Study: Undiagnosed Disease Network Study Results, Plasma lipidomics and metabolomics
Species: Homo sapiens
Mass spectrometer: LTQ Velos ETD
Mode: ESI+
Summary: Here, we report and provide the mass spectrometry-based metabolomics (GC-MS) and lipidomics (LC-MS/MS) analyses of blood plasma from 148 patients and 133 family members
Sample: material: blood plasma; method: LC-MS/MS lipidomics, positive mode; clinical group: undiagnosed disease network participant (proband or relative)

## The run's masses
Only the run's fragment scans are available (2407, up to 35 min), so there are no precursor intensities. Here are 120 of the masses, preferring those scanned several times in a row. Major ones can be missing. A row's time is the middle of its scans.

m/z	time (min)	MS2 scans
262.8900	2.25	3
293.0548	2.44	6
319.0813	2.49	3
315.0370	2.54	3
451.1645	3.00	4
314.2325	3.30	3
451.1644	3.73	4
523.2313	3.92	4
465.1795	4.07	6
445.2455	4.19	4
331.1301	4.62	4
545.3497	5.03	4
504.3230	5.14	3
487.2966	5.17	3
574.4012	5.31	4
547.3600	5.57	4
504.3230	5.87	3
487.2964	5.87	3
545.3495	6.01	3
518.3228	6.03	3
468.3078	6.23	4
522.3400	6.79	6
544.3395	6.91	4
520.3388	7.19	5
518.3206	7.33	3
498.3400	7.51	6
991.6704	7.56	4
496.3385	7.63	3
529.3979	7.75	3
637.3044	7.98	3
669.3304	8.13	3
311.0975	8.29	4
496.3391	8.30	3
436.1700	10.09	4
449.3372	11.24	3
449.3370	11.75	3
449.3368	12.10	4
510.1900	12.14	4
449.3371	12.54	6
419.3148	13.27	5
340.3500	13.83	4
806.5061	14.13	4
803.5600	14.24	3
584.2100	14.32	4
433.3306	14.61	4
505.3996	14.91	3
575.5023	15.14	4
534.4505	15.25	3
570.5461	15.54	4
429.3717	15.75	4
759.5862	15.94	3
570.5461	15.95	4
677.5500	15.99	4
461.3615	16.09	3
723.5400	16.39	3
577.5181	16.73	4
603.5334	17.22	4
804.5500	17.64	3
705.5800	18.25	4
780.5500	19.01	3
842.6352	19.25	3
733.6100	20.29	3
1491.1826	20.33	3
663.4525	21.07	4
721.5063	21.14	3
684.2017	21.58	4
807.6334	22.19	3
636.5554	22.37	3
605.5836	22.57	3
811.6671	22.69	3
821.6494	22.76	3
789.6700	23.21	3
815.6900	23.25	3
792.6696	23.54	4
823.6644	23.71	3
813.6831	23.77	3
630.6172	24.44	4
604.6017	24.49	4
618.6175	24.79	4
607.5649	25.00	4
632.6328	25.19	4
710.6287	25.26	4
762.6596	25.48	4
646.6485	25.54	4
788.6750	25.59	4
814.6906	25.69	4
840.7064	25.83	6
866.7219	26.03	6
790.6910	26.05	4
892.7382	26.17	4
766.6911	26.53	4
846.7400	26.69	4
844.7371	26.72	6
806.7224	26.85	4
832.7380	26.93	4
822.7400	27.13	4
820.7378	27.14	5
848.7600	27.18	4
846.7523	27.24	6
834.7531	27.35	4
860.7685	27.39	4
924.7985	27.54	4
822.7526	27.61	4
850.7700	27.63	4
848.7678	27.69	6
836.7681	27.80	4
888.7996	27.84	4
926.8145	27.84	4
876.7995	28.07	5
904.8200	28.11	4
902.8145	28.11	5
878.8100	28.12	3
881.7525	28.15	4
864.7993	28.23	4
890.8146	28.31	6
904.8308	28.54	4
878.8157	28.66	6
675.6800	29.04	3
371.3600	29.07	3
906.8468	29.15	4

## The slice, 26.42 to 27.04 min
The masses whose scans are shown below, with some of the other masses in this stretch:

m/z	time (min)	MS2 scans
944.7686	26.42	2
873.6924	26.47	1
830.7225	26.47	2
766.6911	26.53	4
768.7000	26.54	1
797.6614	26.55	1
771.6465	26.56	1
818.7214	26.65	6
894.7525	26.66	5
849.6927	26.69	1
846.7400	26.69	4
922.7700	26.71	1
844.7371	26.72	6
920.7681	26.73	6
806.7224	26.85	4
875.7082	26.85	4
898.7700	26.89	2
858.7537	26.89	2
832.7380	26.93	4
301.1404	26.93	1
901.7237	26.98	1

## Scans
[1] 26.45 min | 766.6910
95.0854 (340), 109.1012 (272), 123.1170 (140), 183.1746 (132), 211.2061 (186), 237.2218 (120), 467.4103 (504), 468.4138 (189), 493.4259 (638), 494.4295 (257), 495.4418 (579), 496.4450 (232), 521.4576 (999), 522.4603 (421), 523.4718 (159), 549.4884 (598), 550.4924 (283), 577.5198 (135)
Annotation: Lipid: TG 44:1 (C47H88O6, [M+NH4]+).
Fragment ions:
- m/z 577.5198 C37H69O4+ loss of C10H23NO2
- m/z 549.4884 C35H65O4+
- m/z 523.4718 C33H63O4+
- m/z 521.4576 C33H61O4+
- m/z 495.4418 C31H59O4+
- m/z 493.4259 C31H57O4+
- m/z 467.4103 C29H55O4+
- m/z 237.2218 C16H29O+
- m/z 211.2061 C14H27O+
- m/z 183.1746 C12H23O+
- m/z 123.1170 C9H15+
- m/z 109.1012 C8H13+
- m/z 95.0854 C7H11+

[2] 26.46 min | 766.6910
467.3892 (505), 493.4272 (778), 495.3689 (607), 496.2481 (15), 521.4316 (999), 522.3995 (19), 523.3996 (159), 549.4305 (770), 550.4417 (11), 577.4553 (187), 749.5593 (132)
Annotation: Composition C47H92NO6+; not identified further. Much of the strong signal is not assigned to this ion.

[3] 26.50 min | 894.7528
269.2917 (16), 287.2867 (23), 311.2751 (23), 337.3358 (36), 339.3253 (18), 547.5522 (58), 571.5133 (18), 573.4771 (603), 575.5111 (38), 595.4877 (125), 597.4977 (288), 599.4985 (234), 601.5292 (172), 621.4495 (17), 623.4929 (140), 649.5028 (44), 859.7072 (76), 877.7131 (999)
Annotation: Composition C57H100NO6+; not identified further.

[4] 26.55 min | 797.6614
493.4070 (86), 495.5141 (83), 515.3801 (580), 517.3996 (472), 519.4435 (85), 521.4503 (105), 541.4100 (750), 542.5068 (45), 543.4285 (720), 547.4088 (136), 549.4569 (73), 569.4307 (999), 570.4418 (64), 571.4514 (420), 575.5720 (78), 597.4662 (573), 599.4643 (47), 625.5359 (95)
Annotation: Composition C49H90NaO6+; not identified further. A better scan would help confirm this. Much of the strong signal is not assigned to this ion.

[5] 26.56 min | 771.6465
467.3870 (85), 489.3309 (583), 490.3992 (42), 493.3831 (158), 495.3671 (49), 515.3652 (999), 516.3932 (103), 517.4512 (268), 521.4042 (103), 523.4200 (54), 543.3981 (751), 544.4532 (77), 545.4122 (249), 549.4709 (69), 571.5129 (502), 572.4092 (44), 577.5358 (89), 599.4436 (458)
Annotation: Elutes with scan 1, and the two masses fit one molecule, C47H88O6, as [M+NH4]+ there and [M+Na]+ here. That would make the ion C47H88NaO6+.

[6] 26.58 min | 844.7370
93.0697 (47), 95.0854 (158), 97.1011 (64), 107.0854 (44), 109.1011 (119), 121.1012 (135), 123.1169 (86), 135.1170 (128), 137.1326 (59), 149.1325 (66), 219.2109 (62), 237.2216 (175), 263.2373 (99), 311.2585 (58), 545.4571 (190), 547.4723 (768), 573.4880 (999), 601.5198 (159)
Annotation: Lipid: TG 50:4 (C53H94O6, [M+NH4]+).
Fragment ions:
- m/z 601.5198 C39H69O4+
- m/z 573.4880 C37H65O4+
- m/z 547.4723 C35H63O4+
- m/z 545.4571 C35H61O4+
- m/z 311.2585 C19H35O3+
- m/z 263.2373 C18H31O+
- m/z 237.2216 C16H29O+
- m/z 219.2109 C16H27+
- m/z 149.1325 C11H17+
- m/z 137.1326 C10H17+
- m/z 135.1170 C10H15+
- m/z 123.1169 C9H15+
- m/z 121.1012 C9H13+
- m/z 109.1011 C8H13+
- m/z 107.0854 C8H11+
- m/z 97.1011 C7H13+
- m/z 95.0854 C7H11+
- m/z 93.0697 C7H9+

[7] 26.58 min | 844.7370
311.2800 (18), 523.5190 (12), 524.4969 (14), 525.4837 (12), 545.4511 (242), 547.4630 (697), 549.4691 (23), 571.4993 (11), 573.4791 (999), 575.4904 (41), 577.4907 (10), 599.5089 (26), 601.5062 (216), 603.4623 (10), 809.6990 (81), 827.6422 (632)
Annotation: Composition C53H98NO6+; not identified further.

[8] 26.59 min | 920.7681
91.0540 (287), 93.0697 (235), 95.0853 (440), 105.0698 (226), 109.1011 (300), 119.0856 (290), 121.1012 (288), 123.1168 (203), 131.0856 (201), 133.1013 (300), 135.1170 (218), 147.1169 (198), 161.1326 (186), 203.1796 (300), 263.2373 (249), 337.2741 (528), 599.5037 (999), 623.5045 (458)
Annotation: [M+NH4]+ of TG 56:8, C59H98O6 (rule-based lipid annotation).
Fragment ions:
- m/z 623.5045 C41H67O4+
- m/z 599.5037 C39H67O4+
- m/z 337.2741 C21H37O3+
- m/z 263.2373 C18H31O+
- m/z 203.1796 C15H23+
- m/z 161.1326 C12H17+
- m/z 147.1169 C11H15+
- m/z 135.1170 C10H15+
- m/z 133.1013 C10H13+
- m/z 131.0856 C10H11+
- m/z 123.1168 C9H15+
- m/z 121.1012 C9H13+
- m/z 119.0856 C9H11+
- m/z 109.1011 C8H13+
- m/z 105.0698 C8H9+
- m/z 95.0853 C7H11+
- m/z 93.0697 C7H9+
- m/z 91.0540 C7H7+

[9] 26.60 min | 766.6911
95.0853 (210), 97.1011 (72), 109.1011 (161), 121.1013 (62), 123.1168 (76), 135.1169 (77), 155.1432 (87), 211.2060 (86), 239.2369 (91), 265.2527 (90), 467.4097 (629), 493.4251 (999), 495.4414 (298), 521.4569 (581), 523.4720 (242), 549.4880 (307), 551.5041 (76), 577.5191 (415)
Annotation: [M+NH4]+ of TG 44:1, C47H88O6 (rule-based lipid annotation).
Fragment ions:
- m/z 577.5191 C37H69O4+ loss of C10H23NO2
- m/z 551.5041 C35H67O4+
- m/z 549.4880 C35H65O4+
- m/z 523.4720 C33H63O4+
- m/z 521.4569 C33H61O4+
- m/z 495.4414 C31H59O4+
- m/z 493.4251 C31H57O4+
- m/z 467.4097 C29H55O4+
- m/z 265.2527 C18H33O+
- m/z 239.2369 C16H31O+
- m/z 211.2060 C14H27O+
- m/z 155.1432 C10H19O+
- m/z 135.1169 C10H15+
- m/z 123.1168 C9H15+
- m/z 121.1013 C9H13+
- m/z 109.1011 C8H13+
- m/z 97.1011 C7H13+
- m/z 95.0853 C7H11+

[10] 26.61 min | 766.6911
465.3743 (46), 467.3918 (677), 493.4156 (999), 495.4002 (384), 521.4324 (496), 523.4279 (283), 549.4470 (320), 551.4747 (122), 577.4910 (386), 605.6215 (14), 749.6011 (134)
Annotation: Best ion formula, uncertain: C47H92NO6+. Much of the strong signal is not assigned to this ion.

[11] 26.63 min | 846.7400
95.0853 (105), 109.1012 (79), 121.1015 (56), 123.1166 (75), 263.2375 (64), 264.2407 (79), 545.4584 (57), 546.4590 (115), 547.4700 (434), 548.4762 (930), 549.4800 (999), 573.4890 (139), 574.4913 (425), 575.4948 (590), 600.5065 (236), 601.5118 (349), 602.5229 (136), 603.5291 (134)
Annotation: Best ion formula, uncertain: C53H98NO6+. The selected precursor is its M+2 isotope peak.

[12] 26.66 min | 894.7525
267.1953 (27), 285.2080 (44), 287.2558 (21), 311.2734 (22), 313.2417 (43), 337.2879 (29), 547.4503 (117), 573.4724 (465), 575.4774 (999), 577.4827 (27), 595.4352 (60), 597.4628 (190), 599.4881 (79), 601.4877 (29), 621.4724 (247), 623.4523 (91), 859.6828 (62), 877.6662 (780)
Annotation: Best ion formula, uncertain: C57H100NO6+.

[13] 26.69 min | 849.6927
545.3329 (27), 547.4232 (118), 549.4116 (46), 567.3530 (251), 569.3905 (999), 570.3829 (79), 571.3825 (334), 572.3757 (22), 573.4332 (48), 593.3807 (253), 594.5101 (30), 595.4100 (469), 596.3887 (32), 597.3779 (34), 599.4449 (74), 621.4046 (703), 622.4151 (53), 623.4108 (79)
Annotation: Elutes with scan 6, and the two masses fit one molecule, C53H94O6, as [M+NH4]+ there and [M+Na]+ here. That would make the ion C53H94NaO6+.

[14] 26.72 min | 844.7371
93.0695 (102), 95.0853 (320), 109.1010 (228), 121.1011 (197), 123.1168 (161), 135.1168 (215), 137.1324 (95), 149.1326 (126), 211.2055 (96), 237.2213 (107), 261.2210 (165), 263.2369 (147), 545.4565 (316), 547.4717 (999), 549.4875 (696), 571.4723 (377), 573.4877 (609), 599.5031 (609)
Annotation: Lipid: TG 50:4 (C53H94O6, [M+NH4]+).
Fragment ions:
- m/z 599.5031 C39H67O4+
- m/z 573.4877 C37H65O4+
- m/z 571.4723 C37H63O4+
- m/z 549.4875 C35H65O4+
- m/z 547.4717 C35H63O4+
- m/z 545.4565 C35H61O4+
- m/z 263.2369 C18H31O+
- m/z 261.2210 C18H29O+
- m/z 237.2213 C16H29O+
- m/z 211.2055 C14H27O+
- m/z 149.1326 C11H17+
- m/z 137.1324 C10H17+
- m/z 135.1168 C10H15+
- m/z 123.1168 C9H15+
- m/z 121.1011 C9H13+
- m/z 109.1010 C8H13+
- m/z 95.0853 C7H11+
- m/z 93.0695 C7H9+

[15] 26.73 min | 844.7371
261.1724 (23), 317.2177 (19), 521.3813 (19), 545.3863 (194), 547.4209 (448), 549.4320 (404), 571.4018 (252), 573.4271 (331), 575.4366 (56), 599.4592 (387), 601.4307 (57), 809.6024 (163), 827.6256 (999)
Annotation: Best ion formula, uncertain: C53H98NO6+. Much of the strong signal is not assigned to this ion.

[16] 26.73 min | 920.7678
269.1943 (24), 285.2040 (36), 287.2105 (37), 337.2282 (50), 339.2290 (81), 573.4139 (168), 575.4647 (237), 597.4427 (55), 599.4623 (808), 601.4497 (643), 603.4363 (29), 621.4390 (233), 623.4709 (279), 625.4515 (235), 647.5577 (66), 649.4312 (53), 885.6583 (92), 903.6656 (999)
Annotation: Best ion formula, uncertain: C59H102NO6+.

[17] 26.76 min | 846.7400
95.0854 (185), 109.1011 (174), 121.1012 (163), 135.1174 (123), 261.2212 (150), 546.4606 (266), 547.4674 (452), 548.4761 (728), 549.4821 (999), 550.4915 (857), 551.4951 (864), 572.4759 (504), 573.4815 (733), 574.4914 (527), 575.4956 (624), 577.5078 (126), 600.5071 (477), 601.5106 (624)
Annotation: Best ion formula, uncertain: C53H98NO6+. The selected precursor is its M+2 isotope peak.

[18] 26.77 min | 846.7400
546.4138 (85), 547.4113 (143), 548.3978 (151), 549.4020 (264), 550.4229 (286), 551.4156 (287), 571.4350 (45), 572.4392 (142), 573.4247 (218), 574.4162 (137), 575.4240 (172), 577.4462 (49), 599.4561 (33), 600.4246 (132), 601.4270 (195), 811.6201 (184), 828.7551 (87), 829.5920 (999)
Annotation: Best ion formula, uncertain: C53H98NO6+. The selected precursor is its M+2 isotope peak.

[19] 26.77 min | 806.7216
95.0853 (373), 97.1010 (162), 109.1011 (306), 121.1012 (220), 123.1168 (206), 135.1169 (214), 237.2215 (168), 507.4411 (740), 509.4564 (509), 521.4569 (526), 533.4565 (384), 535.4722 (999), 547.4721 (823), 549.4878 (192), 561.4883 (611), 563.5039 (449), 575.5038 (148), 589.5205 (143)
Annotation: Level 3: TG 47:2 | C50H92O6 | [M+NH4]+. Only the total of carbons and double bonds is known.
Fragment ions:
- m/z 589.5205 C38H69O4+
- m/z 575.5038 C37H67O4+
- m/z 563.5039 C36H67O4+
- m/z 561.4883 C36H65O4+
- m/z 549.4878 C35H65O4+
- m/z 547.4721 C35H63O4+
- m/z 535.4722 C34H63O4+
- m/z 533.4565 C34H61O4+
- m/z 521.4569 C33H61O4+
- m/z 509.4564 C32H61O4+
- m/z 507.4411 C32H59O4+
- m/z 237.2215 C16H29O+
- m/z 135.1169 C10H15+
- m/z 123.1168 C9H15+
- m/z 121.1012 C9H13+
- m/z 109.1011 C8H13+
- m/z 97.1010 C7H13+
- m/z 95.0853 C7H11+

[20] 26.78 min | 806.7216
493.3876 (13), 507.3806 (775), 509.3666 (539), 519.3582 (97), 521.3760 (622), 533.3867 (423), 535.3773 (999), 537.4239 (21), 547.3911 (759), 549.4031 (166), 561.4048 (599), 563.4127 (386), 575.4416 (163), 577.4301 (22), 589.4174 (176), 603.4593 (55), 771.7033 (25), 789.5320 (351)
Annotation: Composition C50H96NO6+; not identified further. A better scan would help confirm this. Much of the strong signal is not assigned to this ion.

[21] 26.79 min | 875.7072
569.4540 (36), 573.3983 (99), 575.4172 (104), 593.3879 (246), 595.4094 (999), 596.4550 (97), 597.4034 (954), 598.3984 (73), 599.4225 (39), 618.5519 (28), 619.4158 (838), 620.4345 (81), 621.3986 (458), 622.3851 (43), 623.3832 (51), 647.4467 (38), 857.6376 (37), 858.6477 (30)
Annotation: Composition C55H96NaO6+; not identified further. A better scan would help confirm this. Much of the strong signal is not assigned to this ion.

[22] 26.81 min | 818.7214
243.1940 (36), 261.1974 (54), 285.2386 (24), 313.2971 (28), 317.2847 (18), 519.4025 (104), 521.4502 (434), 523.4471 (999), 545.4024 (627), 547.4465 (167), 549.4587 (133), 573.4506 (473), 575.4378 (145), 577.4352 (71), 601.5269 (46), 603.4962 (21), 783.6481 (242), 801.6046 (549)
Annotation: Composition C51H96NO6+; not identified further. Much of the strong signal is not assigned to this ion.

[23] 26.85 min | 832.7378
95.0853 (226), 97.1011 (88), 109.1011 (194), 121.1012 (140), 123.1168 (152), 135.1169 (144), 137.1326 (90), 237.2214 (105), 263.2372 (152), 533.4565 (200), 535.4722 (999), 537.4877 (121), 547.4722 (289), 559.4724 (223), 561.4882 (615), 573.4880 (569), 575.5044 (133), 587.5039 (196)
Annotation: [M+NH4]+ of TG 49:3, C52H94O6 (rule-based lipid annotation).
Fragment ions:
- m/z 587.5039 C38H67O4+
- m/z 575.5044 C37H67O4+
- m/z 573.4880 C37H65O4+
- m/z 561.4882 C36H65O4+
- m/z 559.4724 C36H63O4+
- m/z 547.4722 C35H63O4+
- m/z 537.4877 C34H65O4+
- m/z 535.4722 C34H63O4+
- m/z 533.4565 C34H61O4+
- m/z 263.2372 C18H31O+
- m/z 237.2214 C16H29O+
- m/z 137.1326 C10H17+
- m/z 135.1169 C10H15+
- m/z 123.1168 C9H15+
- m/z 121.1012 C9H13+
- m/z 109.1011 C8H13+
- m/z 97.1011 C7H13+
- m/z 95.0853 C7H11+

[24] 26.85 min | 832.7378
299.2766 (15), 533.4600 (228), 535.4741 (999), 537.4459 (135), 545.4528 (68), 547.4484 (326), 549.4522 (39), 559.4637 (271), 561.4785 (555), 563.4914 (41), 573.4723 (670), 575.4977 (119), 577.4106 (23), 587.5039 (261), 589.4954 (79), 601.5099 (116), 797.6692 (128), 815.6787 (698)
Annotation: Best ion formula, uncertain: C52H98NO6+. A better scan would help confirm this.

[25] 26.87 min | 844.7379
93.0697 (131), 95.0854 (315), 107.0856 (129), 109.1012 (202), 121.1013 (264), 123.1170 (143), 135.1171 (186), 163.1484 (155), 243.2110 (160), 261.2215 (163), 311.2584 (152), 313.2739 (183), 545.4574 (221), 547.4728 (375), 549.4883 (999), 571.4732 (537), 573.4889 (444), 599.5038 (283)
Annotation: Lipid: TG 50:4 (C53H94O6, [M+NH4]+).
Fragment ions:
- m/z 599.5038 C39H67O4+
- m/z 573.4889 C37H65O4+
- m/z 571.4732 C37H63O4+
- m/z 549.4883 C35H65O4+
- m/z 547.4728 C35H63O4+
- m/z 545.4574 C35H61O4+
- m/z 313.2739 C19H37O3+
- m/z 311.2584 C19H35O3+
- m/z 261.2215 C18H29O+
- m/z 243.2110 C18H27+
- m/z 163.1484 C12H19+
- m/z 135.1171 C10H15+
- m/z 123.1170 C9H15+
- m/z 121.1013 C9H13+
- m/z 109.1012 C8H13+
- m/z 107.0856 C8H11+
- m/z 95.0854 C7H11+
- m/z 93.0697 C7H9+

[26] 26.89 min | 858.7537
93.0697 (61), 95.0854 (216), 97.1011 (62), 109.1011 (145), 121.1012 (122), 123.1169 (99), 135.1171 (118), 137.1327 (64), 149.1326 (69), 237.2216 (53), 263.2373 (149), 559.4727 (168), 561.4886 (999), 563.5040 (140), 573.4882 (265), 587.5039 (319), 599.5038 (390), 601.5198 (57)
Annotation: triacylglycerol; TG 51:4; C54H96O6; [M+NH4]+. Sum composition; the individual chains are not resolved.
Fragment ions:
- m/z 601.5198 C39H69O4+
- m/z 599.5038 C39H67O4+
- m/z 587.5039 C38H67O4+
- m/z 573.4882 C37H65O4+
- m/z 563.5040 C36H67O4+
- m/z 561.4886 C36H65O4+
- m/z 559.4727 C36H63O4+
- m/z 263.2373 C18H31O+
- m/z 237.2216 C16H29O+
- m/z 149.1326 C11H17+
- m/z 137.1327 C10H17+
- m/z 135.1171 C10H15+
- m/z 123.1169 C9H15+
- m/z 121.1012 C9H13+
- m/z 109.1011 C8H13+
- m/z 97.1011 C7H13+
- m/z 95.0854 C7H11+
- m/z 93.0697 C7H9+

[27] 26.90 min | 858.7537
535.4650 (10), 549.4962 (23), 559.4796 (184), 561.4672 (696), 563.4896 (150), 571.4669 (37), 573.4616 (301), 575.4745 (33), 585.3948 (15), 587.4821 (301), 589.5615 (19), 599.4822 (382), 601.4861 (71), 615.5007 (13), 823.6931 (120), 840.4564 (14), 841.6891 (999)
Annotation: Best ion formula, uncertain: C54H100NO6+. A better scan would help confirm this. Much of the strong signal is not assigned to this ion.

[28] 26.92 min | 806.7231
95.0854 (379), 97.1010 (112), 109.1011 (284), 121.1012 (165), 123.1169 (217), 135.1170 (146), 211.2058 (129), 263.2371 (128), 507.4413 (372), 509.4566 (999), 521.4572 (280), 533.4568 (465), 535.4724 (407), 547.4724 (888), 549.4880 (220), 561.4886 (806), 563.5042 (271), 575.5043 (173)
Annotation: Lipid: TG 47:2 (C50H92O6, [M+NH4]+).
Fragment ions:
- m/z 575.5043 C37H67O4+
- m/z 563.5042 C36H67O4+
- m/z 561.4886 C36H65O4+
- m/z 549.4880 C35H65O4+
- m/z 547.4724 C35H63O4+
- m/z 535.4724 C34H63O4+
- m/z 533.4568 C34H61O4+
- m/z 521.4572 C33H61O4+
- m/z 509.4566 C32H61O4+
- m/z 507.4413 C32H59O4+
- m/z 263.2371 C18H31O+
- m/z 211.2058 C14H27O+
- m/z 135.1170 C10H15+
- m/z 123.1169 C9H15+
- m/z 121.1012 C9H13+
- m/z 109.1011 C8H13+
- m/z 97.1010 C7H13+
- m/z 95.0854 C7H11+

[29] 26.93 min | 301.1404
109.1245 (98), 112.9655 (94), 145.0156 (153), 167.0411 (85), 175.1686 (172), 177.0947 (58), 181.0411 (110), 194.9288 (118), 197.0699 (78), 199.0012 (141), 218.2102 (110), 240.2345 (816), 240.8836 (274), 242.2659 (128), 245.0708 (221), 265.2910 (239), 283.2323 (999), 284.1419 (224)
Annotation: Composition C16H22NaO4+; not identified further. This ion alone may not settle the call.

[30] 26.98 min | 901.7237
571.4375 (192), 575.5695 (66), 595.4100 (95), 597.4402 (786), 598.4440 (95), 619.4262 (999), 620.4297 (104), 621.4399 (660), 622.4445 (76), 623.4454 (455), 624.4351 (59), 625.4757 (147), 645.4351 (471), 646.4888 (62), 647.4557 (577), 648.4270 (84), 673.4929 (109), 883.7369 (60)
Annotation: Composition C57H98NaO6+; not identified further. A better scan would help confirm this. Much of the strong signal is not assigned to this ion.

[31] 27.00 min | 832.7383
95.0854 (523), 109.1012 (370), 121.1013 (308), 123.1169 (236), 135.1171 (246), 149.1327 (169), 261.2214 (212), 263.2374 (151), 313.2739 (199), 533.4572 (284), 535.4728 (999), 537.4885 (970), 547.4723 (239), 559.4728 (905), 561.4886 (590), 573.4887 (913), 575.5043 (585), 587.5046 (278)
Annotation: [M+NH4]+ of TG 49:3, C52H94O6 (rule-based lipid annotation).
Fragment ions:
- m/z 587.5046 C38H67O4+
- m/z 575.5043 C37H67O4+
- m/z 573.4887 C37H65O4+
- m/z 561.4886 C36H65O4+
- m/z 559.4728 C36H63O4+
- m/z 547.4723 C35H63O4+
- m/z 537.4885 C34H65O4+
- m/z 535.4728 C34H63O4+
- m/z 533.4572 C34H61O4+
- m/z 313.2739 C19H37O3+
- m/z 263.2374 C18H31O+
- m/z 261.2214 C18H29O+
- m/z 149.1327 C11H17+
- m/z 135.1171 C10H15+
- m/z 123.1169 C9H15+
- m/z 121.1013 C9H13+
- m/z 109.1012 C8H13+
- m/z 95.0854 C7H11+

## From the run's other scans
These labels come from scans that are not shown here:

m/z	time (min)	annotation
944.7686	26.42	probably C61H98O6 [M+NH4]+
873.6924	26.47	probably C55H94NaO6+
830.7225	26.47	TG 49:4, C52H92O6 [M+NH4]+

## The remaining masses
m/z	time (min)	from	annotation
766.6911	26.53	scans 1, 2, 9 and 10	TG 44:1, C47H88O6 [M+NH4]+
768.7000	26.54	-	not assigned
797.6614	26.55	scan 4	probably C49H90NaO6+ (the spectrum may be mixed)
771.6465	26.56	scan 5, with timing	probably [M+Na]+ of the molecule that gives 766.6911 (TG 44:1)
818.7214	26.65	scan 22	probably C51H96NO6+ (the spectrum may be mixed)
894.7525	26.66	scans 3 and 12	probably C57H100NO6+
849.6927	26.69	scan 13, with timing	probably [M+Na]+ of the molecule that gives 844.7371 (TG 50:4)
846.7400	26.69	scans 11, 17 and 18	perhaps an isotope peak of C53H98NO6+
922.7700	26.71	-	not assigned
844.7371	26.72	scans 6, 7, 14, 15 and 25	TG 50:4, C53H94O6 [M+NH4]+
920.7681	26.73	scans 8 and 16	TG 56:8, C59H98O6 [M+NH4]+
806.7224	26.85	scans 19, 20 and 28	TG 47:2, C50H92O6 [M+NH4]+
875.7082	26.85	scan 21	probably C55H96NaO6+ (the spectrum may be mixed)
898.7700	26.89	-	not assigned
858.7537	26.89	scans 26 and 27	TG 51:4, C54H96O6 [M+NH4]+
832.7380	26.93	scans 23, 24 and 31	TG 49:3, C52H94O6 [M+NH4]+
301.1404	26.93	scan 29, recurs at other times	probably C16H22NaO4+ (perhaps background, or a peak's tail)
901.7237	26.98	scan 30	probably C57H98NaO6+ (the spectrum may be mixed)

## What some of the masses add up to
- At 26.53 min, 2 masses probably come from one molecule, TG 44:1 (C47H88O6): 766.6911 [M+NH4]+ and 771.6465 [M+Na]+.
- At 26.72 min, 2 masses probably come from one molecule, TG 50:4 (C53H94O6): 844.7371 [M+NH4]+ and 849.6927 [M+Na]+.